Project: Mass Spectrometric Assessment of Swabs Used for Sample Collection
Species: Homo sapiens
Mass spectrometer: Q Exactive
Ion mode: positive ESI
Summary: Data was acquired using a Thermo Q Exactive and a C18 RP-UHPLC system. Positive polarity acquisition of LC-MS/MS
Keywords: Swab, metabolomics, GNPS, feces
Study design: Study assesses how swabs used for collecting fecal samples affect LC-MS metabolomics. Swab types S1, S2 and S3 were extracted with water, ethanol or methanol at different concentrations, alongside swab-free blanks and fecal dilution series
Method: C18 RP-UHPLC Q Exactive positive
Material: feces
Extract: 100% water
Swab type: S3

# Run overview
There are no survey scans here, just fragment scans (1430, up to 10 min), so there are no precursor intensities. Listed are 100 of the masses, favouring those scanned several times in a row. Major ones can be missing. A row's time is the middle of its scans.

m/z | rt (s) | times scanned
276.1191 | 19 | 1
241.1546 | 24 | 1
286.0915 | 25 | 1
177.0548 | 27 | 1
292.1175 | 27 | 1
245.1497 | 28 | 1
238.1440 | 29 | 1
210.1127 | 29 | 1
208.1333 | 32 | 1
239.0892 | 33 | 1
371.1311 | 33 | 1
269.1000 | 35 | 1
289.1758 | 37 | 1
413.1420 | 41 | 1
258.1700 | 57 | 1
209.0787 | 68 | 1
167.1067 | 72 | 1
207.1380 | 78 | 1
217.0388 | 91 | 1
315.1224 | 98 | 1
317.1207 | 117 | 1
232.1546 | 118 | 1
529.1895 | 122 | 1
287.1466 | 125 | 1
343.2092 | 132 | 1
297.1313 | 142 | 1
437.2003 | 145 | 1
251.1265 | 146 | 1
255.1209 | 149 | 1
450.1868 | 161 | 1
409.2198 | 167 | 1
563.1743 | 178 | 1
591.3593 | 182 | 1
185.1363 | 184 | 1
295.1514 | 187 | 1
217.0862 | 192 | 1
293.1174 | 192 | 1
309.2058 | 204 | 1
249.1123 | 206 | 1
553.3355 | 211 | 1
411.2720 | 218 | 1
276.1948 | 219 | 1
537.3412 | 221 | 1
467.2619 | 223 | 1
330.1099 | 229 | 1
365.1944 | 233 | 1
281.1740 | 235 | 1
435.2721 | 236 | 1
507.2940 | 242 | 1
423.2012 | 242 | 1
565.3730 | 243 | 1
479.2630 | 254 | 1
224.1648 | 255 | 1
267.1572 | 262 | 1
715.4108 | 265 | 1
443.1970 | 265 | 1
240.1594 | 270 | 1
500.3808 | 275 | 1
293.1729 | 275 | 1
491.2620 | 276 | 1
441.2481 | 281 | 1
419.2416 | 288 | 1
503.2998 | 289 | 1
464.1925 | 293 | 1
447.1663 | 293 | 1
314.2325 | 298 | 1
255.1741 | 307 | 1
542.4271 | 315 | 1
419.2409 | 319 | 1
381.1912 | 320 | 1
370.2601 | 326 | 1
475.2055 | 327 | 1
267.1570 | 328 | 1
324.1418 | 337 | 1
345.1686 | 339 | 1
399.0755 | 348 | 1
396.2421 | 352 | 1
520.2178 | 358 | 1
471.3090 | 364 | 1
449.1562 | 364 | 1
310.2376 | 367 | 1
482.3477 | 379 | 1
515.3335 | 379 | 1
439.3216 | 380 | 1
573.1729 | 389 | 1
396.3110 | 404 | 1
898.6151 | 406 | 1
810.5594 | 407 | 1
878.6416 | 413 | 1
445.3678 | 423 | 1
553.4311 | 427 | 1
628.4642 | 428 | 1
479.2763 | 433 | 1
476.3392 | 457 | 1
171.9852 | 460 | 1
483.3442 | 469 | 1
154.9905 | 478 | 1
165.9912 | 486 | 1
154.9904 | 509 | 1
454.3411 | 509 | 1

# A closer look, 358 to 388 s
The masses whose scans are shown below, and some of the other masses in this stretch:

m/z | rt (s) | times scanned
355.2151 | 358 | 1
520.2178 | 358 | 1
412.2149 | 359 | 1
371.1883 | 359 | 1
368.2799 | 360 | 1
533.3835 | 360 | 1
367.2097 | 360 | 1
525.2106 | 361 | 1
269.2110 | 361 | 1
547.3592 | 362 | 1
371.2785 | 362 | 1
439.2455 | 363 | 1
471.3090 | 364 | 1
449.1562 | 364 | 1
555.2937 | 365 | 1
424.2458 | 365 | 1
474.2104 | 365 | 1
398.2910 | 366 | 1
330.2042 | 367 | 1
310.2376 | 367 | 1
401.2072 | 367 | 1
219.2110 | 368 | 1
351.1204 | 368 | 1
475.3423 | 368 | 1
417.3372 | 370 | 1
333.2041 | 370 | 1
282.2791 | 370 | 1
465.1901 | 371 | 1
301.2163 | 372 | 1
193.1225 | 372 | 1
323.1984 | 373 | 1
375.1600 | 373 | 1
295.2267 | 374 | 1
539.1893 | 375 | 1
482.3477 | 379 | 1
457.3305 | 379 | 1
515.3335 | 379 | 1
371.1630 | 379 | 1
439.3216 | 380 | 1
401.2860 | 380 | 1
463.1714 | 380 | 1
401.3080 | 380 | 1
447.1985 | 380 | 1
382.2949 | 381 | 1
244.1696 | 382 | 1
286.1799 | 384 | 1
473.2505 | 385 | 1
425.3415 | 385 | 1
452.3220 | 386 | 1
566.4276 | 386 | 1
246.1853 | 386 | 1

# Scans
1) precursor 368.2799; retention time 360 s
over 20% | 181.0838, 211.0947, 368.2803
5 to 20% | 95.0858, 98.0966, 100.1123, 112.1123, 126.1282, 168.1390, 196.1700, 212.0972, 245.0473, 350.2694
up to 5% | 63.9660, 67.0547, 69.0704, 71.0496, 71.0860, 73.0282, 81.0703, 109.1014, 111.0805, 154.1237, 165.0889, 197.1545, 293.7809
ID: Tentative composition C21H38NO4+.

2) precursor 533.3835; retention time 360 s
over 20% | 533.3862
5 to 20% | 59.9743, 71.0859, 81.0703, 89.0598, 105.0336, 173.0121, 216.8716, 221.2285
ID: Tentative composition C32H53O6+.
Assigned peaks: 71.0859 = C5H11+; 81.0703 = C6H9+; 105.0336 = C7H5O+; 533.3862 = C32H53O6+ precursor

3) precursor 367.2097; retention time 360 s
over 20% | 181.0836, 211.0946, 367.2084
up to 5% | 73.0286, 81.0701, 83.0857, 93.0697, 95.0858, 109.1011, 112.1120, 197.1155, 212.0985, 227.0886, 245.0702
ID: Likely formula C18H32O6 ([M+Na]+, ion C18H32NaO6+).
Assigned peaks: 181.0836 = C8H14NaO3+; 211.0946 = C9H16NaO4+; 367.2084 = C18H32NaO6+ precursor

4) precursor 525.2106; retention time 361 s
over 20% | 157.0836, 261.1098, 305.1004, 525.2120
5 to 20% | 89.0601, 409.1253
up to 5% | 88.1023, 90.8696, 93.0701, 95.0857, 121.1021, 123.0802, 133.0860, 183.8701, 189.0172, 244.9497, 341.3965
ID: Likely formula C27H34O9 ([M+Na]+, ion C27H34NaO9+). Likely class: Benzene and substituted derivatives.
Assigned peaks: 89.0601 = C4H9O2+; 93.0701 = C7H9+; 95.0857 = C7H11+; 121.1021 = C9H13+; 123.0802 = C8H11O+; 133.0860 = C6H13O3+; 157.0836 = C6H14NaO3+; 189.0172 = C8H6NaO4+; 261.1098 = C13H18NaO4+; 305.1004 = C14H18NaO6+; 409.1253 = C21H22NaO7+; 525.2120 = C27H34NaO9+ precursor

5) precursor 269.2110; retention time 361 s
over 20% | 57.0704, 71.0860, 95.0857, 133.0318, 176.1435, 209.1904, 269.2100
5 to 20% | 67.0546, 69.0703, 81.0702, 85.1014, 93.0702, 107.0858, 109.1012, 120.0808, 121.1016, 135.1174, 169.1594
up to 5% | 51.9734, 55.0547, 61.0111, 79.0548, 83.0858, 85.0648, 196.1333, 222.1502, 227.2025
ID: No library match. No formula scored well. Precursor loses C2H4O2 to 209.1904. By mass alone: 169.1594 C11H21O+, 135.1174 C10H15+, 121.1016 C9H13+, 109.1012 C8H13+, 107.0858 C8H11+, 95.0857 C7H11+, 93.0702 C7H9+, 85.1014 C6H13+, 85.0648 C5H9O+, 83.0858 C6H11+, 81.0702 C6H9+, 79.0548 C6H7+, 71.0860 C5H11+, 69.0703 C5H9+, 67.0546 C5H7+, 57.0704 C4H9+, 55.0547 C4H7+.

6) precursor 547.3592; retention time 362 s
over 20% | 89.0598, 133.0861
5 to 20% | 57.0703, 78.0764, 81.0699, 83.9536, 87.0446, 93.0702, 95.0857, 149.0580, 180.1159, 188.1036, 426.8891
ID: Likely formula C30H52O7 ([M+Na]+, ion C30H52NaO7+). This scan alone may not settle the call.
Assigned peaks: 57.0703 = C4H9+; 81.0699 = C6H9+; 87.0446 = C4H7O2+; 93.0702 = C7H9+; 95.0857 = C7H11+; 149.0580 = C7H10NaO2+

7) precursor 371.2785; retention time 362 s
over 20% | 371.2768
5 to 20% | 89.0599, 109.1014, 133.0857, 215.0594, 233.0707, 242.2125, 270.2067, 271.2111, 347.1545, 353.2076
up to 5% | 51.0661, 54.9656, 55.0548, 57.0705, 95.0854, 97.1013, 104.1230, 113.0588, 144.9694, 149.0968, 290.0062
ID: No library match. No formula scored well. By mass alone: 149.0968 C10H13O+, 109.1014 C8H13+, 97.1013 C7H13+, 95.0854 C7H11+, 89.0599 C4H9O2+, 57.0705 C4H9+, 55.0548 C4H7+. Commonly read as 89.0599 (polyethylene glycol unit), though other structures fit.

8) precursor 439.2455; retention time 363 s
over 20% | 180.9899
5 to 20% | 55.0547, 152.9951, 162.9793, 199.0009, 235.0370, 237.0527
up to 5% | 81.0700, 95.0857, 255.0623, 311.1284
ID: Likely formula C20H39O8P ([M+H]+, ion C20H40O8P+).
Assigned peaks: 55.0547 = C4H7+; 95.0857 = C7H11+; 152.9951 = C3H6O5P+; 162.9793 = C4H4O5P+; 180.9899 = C4H6O6P+; 199.0009 = C4H8O7P+; 235.0370 = C8H12O6P+; 237.0527 = C8H14O6P+; 255.0623 = C8H16O7P+
Chance of each structure for C20H39O8P [M+H]+: CCCCOC(=O)C(CC(=O)OCCCCO)P(=O)(OCCCC)OCCCC (in silico) 0.12; CCCCOC(=O)C(CC(=O)OCC(O)CC)P(=O)(OCCCC)OCCCC (in silico) 0.03; something else 0.85

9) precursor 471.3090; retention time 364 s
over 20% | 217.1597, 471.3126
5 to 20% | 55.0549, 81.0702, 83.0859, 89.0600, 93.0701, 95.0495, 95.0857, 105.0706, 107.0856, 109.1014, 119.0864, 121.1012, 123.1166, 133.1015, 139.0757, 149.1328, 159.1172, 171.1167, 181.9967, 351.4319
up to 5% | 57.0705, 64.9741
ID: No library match. Ranked ion formulas (unconfirmed): C29H43O5+, score 0.34. By mass alone: 171.1167 C13H15+, 159.1172 C12H15+, 149.1328 C11H17+, 133.1015 C10H13+, 123.1166 C9H15+, 121.1012 C9H13+, 119.0864 C9H11+, 109.1014 C8H13+, 107.0856 C8H11+, 105.0706 C8H9+, 95.0857 C7H11+, 95.0495 C6H7O+, 93.0701 C7H9+, 89.0600 C4H9O2+, 83.0859 C6H11+, 81.0702 C6H9+, 57.0705 C4H9+, 55.0549 C4H7+. Commonly read as 89.0600 (polyethylene glycol unit), though other structures fit.

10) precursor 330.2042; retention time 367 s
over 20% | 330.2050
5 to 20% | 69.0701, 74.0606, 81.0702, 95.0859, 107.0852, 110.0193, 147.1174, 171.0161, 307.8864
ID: Tentative composition C18H29NNaO3+. This ion alone may not settle the call.
Assigned peaks: 69.0701 = C5H9+; 74.0606 = C3H8NO+; 81.0702 = C6H9+; 95.0859 = C7H11+; 107.0852 = C8H11+; 147.1174 = C11H15+; 330.2050 = C18H29NNaO3+ precursor

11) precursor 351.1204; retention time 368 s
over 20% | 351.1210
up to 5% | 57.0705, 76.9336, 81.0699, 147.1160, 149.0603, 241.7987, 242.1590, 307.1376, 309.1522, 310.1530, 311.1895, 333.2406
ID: The ion is C19H20NaO5+. This ion alone may not settle the call.

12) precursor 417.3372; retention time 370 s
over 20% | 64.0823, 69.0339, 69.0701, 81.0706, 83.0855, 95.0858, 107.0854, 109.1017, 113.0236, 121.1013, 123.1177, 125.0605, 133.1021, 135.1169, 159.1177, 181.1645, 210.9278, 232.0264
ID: Likely formula C27H44O3 ([M+H]+, ion C27H45O3+).
Assigned peaks: 69.0339 = C4H5O+; 69.0701 = C5H9+; 81.0706 = C6H9+; 83.0855 = C6H11+; 95.0858 = C7H11+; 107.0854 = C8H11+; 109.1017 = C8H13+; 113.0236 = C5H5O3+; 121.1013 = C9H13+; 123.1177 = C9H15+; 125.0605 = C7H9O2+; 133.1021 = C10H13+; 135.1169 = C10H15+; 159.1177 = C12H15+

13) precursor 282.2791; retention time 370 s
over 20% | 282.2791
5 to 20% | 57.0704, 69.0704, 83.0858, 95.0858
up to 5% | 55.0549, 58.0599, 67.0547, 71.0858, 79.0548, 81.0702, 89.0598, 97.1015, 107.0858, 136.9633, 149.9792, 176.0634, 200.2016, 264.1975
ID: The ion is C18H36NO+.
Assigned peaks: 55.0549 = C4H7+; 57.0704 = C4H9+; 67.0547 = C5H7+; 69.0704 = C5H9+; 71.0858 = C5H11+; 79.0548 = C6H7+; 81.0702 = C6H9+; 83.0858 = C6H11+; 95.0858 = C7H11+; 97.1015 = C7H13+; 107.0858 = C8H11+; 200.2016 = C12H26NO+; 282.2791 = C18H36NO+ precursor

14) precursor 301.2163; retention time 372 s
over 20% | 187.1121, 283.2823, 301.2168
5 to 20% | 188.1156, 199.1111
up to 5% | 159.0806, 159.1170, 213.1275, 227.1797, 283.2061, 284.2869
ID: Likely formula C20H28O2 ([M+H]+, ion C20H29O2+). Likely class: Prenol lipids.
Assigned peaks: 187.1121 = C13H15O+; 301.2168 = C20H29O2+ precursor
Chance of each structure for C20H28O2 [M+H]+: Spruceanol, C=Cc1c(C)c(O)cc2c1CCC1C2(C)CCC(O)C1(C)C 0.21; CCc1c(C)ccc2c1C(=O)CC1C2(C)CCC(O)C1(C)C 0.13; Sugikurojin A, CC(C)c1cc2c(cc1O)C1(C)CCCC(C)(CO)C1C=C2 0.04; 7-oxodehydroabietinol, CC(C)c1ccc2c(c1)C(=O)CC1C(C)(CO)CCCC21C 0.03; something else 0.59

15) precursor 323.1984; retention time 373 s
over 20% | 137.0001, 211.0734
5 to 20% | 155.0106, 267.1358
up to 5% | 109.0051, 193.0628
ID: Elutes with scan 14, and the two masses fit one molecule, C20H28O2, as [M+H]+ there and [M+Na]+ here. That would make the ion C20H28NaO2+.
Assigned peaks: 211.0734 = C12H12NaO2+; 267.1358 = C16H20NaO2+

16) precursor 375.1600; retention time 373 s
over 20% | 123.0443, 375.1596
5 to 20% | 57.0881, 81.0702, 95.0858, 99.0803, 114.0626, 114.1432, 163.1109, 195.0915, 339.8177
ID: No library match. No formula scored well. By mass alone: 123.0443 C7H7O2+, 95.0858 C7H11+, 81.0702 C6H9+.

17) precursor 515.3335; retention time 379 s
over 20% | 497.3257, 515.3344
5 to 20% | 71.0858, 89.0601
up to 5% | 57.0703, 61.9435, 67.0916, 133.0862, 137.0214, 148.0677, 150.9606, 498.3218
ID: Likely formula C29H48O6 ([M+Na]+, ion C29H48NaO6+).
Assigned peaks: 57.0703 = C4H9+; 71.0858 = C5H11+; 137.0214 = C5H6NaO3+; 497.3257 = C29H46NaO5+; 515.3344 = C29H48NaO6+ precursor

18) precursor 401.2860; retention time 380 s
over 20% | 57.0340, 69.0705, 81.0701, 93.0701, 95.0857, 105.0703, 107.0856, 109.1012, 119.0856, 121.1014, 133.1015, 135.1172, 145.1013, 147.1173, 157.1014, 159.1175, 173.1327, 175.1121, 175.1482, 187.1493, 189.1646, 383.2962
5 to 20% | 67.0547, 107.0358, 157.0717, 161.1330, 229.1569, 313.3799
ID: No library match. No formula scored well. By mass alone: 173.1327 C13H17+, 161.1330 C12H17+, 159.1175 C12H15+, 157.1014 C12H13+, 147.1173 C11H15+, 145.1013 C11H13+, 135.1172 C10H15+, 133.1015 C10H13+, 121.1014 C9H13+, 119.0856 C9H11+, 109.1012 C8H13+, 107.0856 C8H11+, 105.0703 C8H9+, 95.0857 C7H11+, 93.0701 C7H9+, 81.0701 C6H9+, 69.0705 C5H9+, 67.0547 C5H7+, 57.0340 C3H5O+.

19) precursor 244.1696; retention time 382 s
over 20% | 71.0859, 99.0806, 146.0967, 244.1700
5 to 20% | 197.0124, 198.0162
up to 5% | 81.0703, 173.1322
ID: The ion is C16H22NO+. Likely class: Indoles and derivatives.
Assigned peaks: 71.0859 = C5H11+; 99.0806 = C6H11O+; 146.0967 = C10H12N+; 244.1700 = C16H22NO+ precursor

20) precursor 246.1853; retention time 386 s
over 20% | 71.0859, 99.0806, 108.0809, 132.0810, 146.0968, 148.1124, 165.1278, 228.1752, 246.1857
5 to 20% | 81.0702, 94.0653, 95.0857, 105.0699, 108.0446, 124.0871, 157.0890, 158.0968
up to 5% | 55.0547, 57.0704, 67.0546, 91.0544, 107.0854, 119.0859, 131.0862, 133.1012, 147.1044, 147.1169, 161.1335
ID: The ion is C16H24NO+.
Assigned peaks: 67.0546 = C5H7+; 71.0859 = C5H11+; 81.0702 = C6H9+; 91.0544 = C7H7+; 94.0653 = C6H8N+; 95.0857 = C7H11+; 99.0806 = C6H11O+; 105.0699 = C8H9+; 107.0854 = C8H11+; 108.0446 = C6H6NO+; 108.0809 = C7H10N+; 132.0810 = C9H10N+; 146.0968 = C10H12N+; 148.1124 = C10H14N+; 158.0968 = C11H12N+; 165.1278 = C11H17O+; 228.1752 = C16H22N+; 246.1857 = C16H24NO+ precursor

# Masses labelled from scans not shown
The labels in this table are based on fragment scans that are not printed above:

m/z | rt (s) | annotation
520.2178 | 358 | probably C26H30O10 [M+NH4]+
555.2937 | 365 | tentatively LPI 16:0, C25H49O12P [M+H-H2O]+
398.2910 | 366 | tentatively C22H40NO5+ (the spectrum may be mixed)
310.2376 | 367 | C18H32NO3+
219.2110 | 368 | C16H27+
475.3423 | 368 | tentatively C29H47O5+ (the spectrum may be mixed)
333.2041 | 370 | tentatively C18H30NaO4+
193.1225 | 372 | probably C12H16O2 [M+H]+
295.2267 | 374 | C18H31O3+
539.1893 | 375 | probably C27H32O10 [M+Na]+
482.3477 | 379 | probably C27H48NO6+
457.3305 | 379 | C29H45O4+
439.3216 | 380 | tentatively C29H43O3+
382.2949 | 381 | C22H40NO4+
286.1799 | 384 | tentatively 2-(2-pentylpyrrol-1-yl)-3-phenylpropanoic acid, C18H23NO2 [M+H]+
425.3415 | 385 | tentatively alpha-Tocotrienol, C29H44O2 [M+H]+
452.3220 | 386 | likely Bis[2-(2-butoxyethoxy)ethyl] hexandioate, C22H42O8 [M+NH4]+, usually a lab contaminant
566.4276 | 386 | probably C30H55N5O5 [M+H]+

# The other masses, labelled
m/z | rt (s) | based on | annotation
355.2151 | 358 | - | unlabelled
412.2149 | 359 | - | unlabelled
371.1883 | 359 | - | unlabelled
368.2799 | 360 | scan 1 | tentatively C21H38NO4+
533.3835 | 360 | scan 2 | tentatively C32H53O6+
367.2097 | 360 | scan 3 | probably C18H32O6 [M+Na]+
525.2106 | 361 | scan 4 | probably C27H34O9 [M+Na]+
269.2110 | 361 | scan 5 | unlabelled
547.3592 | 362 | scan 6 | probably C30H52O7 [M+Na]+
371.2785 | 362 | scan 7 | unlabelled
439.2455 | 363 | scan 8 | probably C20H39O8P [M+H]+
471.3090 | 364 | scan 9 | unlabelled
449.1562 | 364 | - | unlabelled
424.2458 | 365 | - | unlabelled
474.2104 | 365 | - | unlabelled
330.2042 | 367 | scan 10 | tentatively C18H29NNaO3+
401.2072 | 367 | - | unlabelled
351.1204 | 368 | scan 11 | probably C19H20NaO5+
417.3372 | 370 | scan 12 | probably C27H44O3 [M+H]+
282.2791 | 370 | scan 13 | C18H36NO+
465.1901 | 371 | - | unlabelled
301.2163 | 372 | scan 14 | probably C20H28O2 [M+H]+
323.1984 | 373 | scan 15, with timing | probably [M+Na]+ of the molecule that gives 301.2163 (C20H28O2)
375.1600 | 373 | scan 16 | unlabelled
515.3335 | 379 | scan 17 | probably C29H48O6 [M+Na]+
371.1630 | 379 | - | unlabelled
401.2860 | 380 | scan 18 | unlabelled
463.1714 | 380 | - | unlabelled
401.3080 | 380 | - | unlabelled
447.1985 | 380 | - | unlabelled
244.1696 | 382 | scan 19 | C16H22NO+
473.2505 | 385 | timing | probably [M+K]+ of the molecule that gives 452.3220 (likely Bis[2-(2-butoxyethoxy)ethyl] hexandioate), usually a lab contaminant
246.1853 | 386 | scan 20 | C16H24NO+

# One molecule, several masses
- At 372 s, 2 masses probably come from one molecule, C20H28O2: 301.2163 [M+H]+ and 323.1984 [M+Na]+.
- At 386 s, 2 masses probably come from one molecule, likely Bis[2-(2-butoxyethoxy)ethyl] hexandioate (C22H42O8), usually a lab contaminant: 452.3220 [M+NH4]+ and 473.2505 [M+K]+.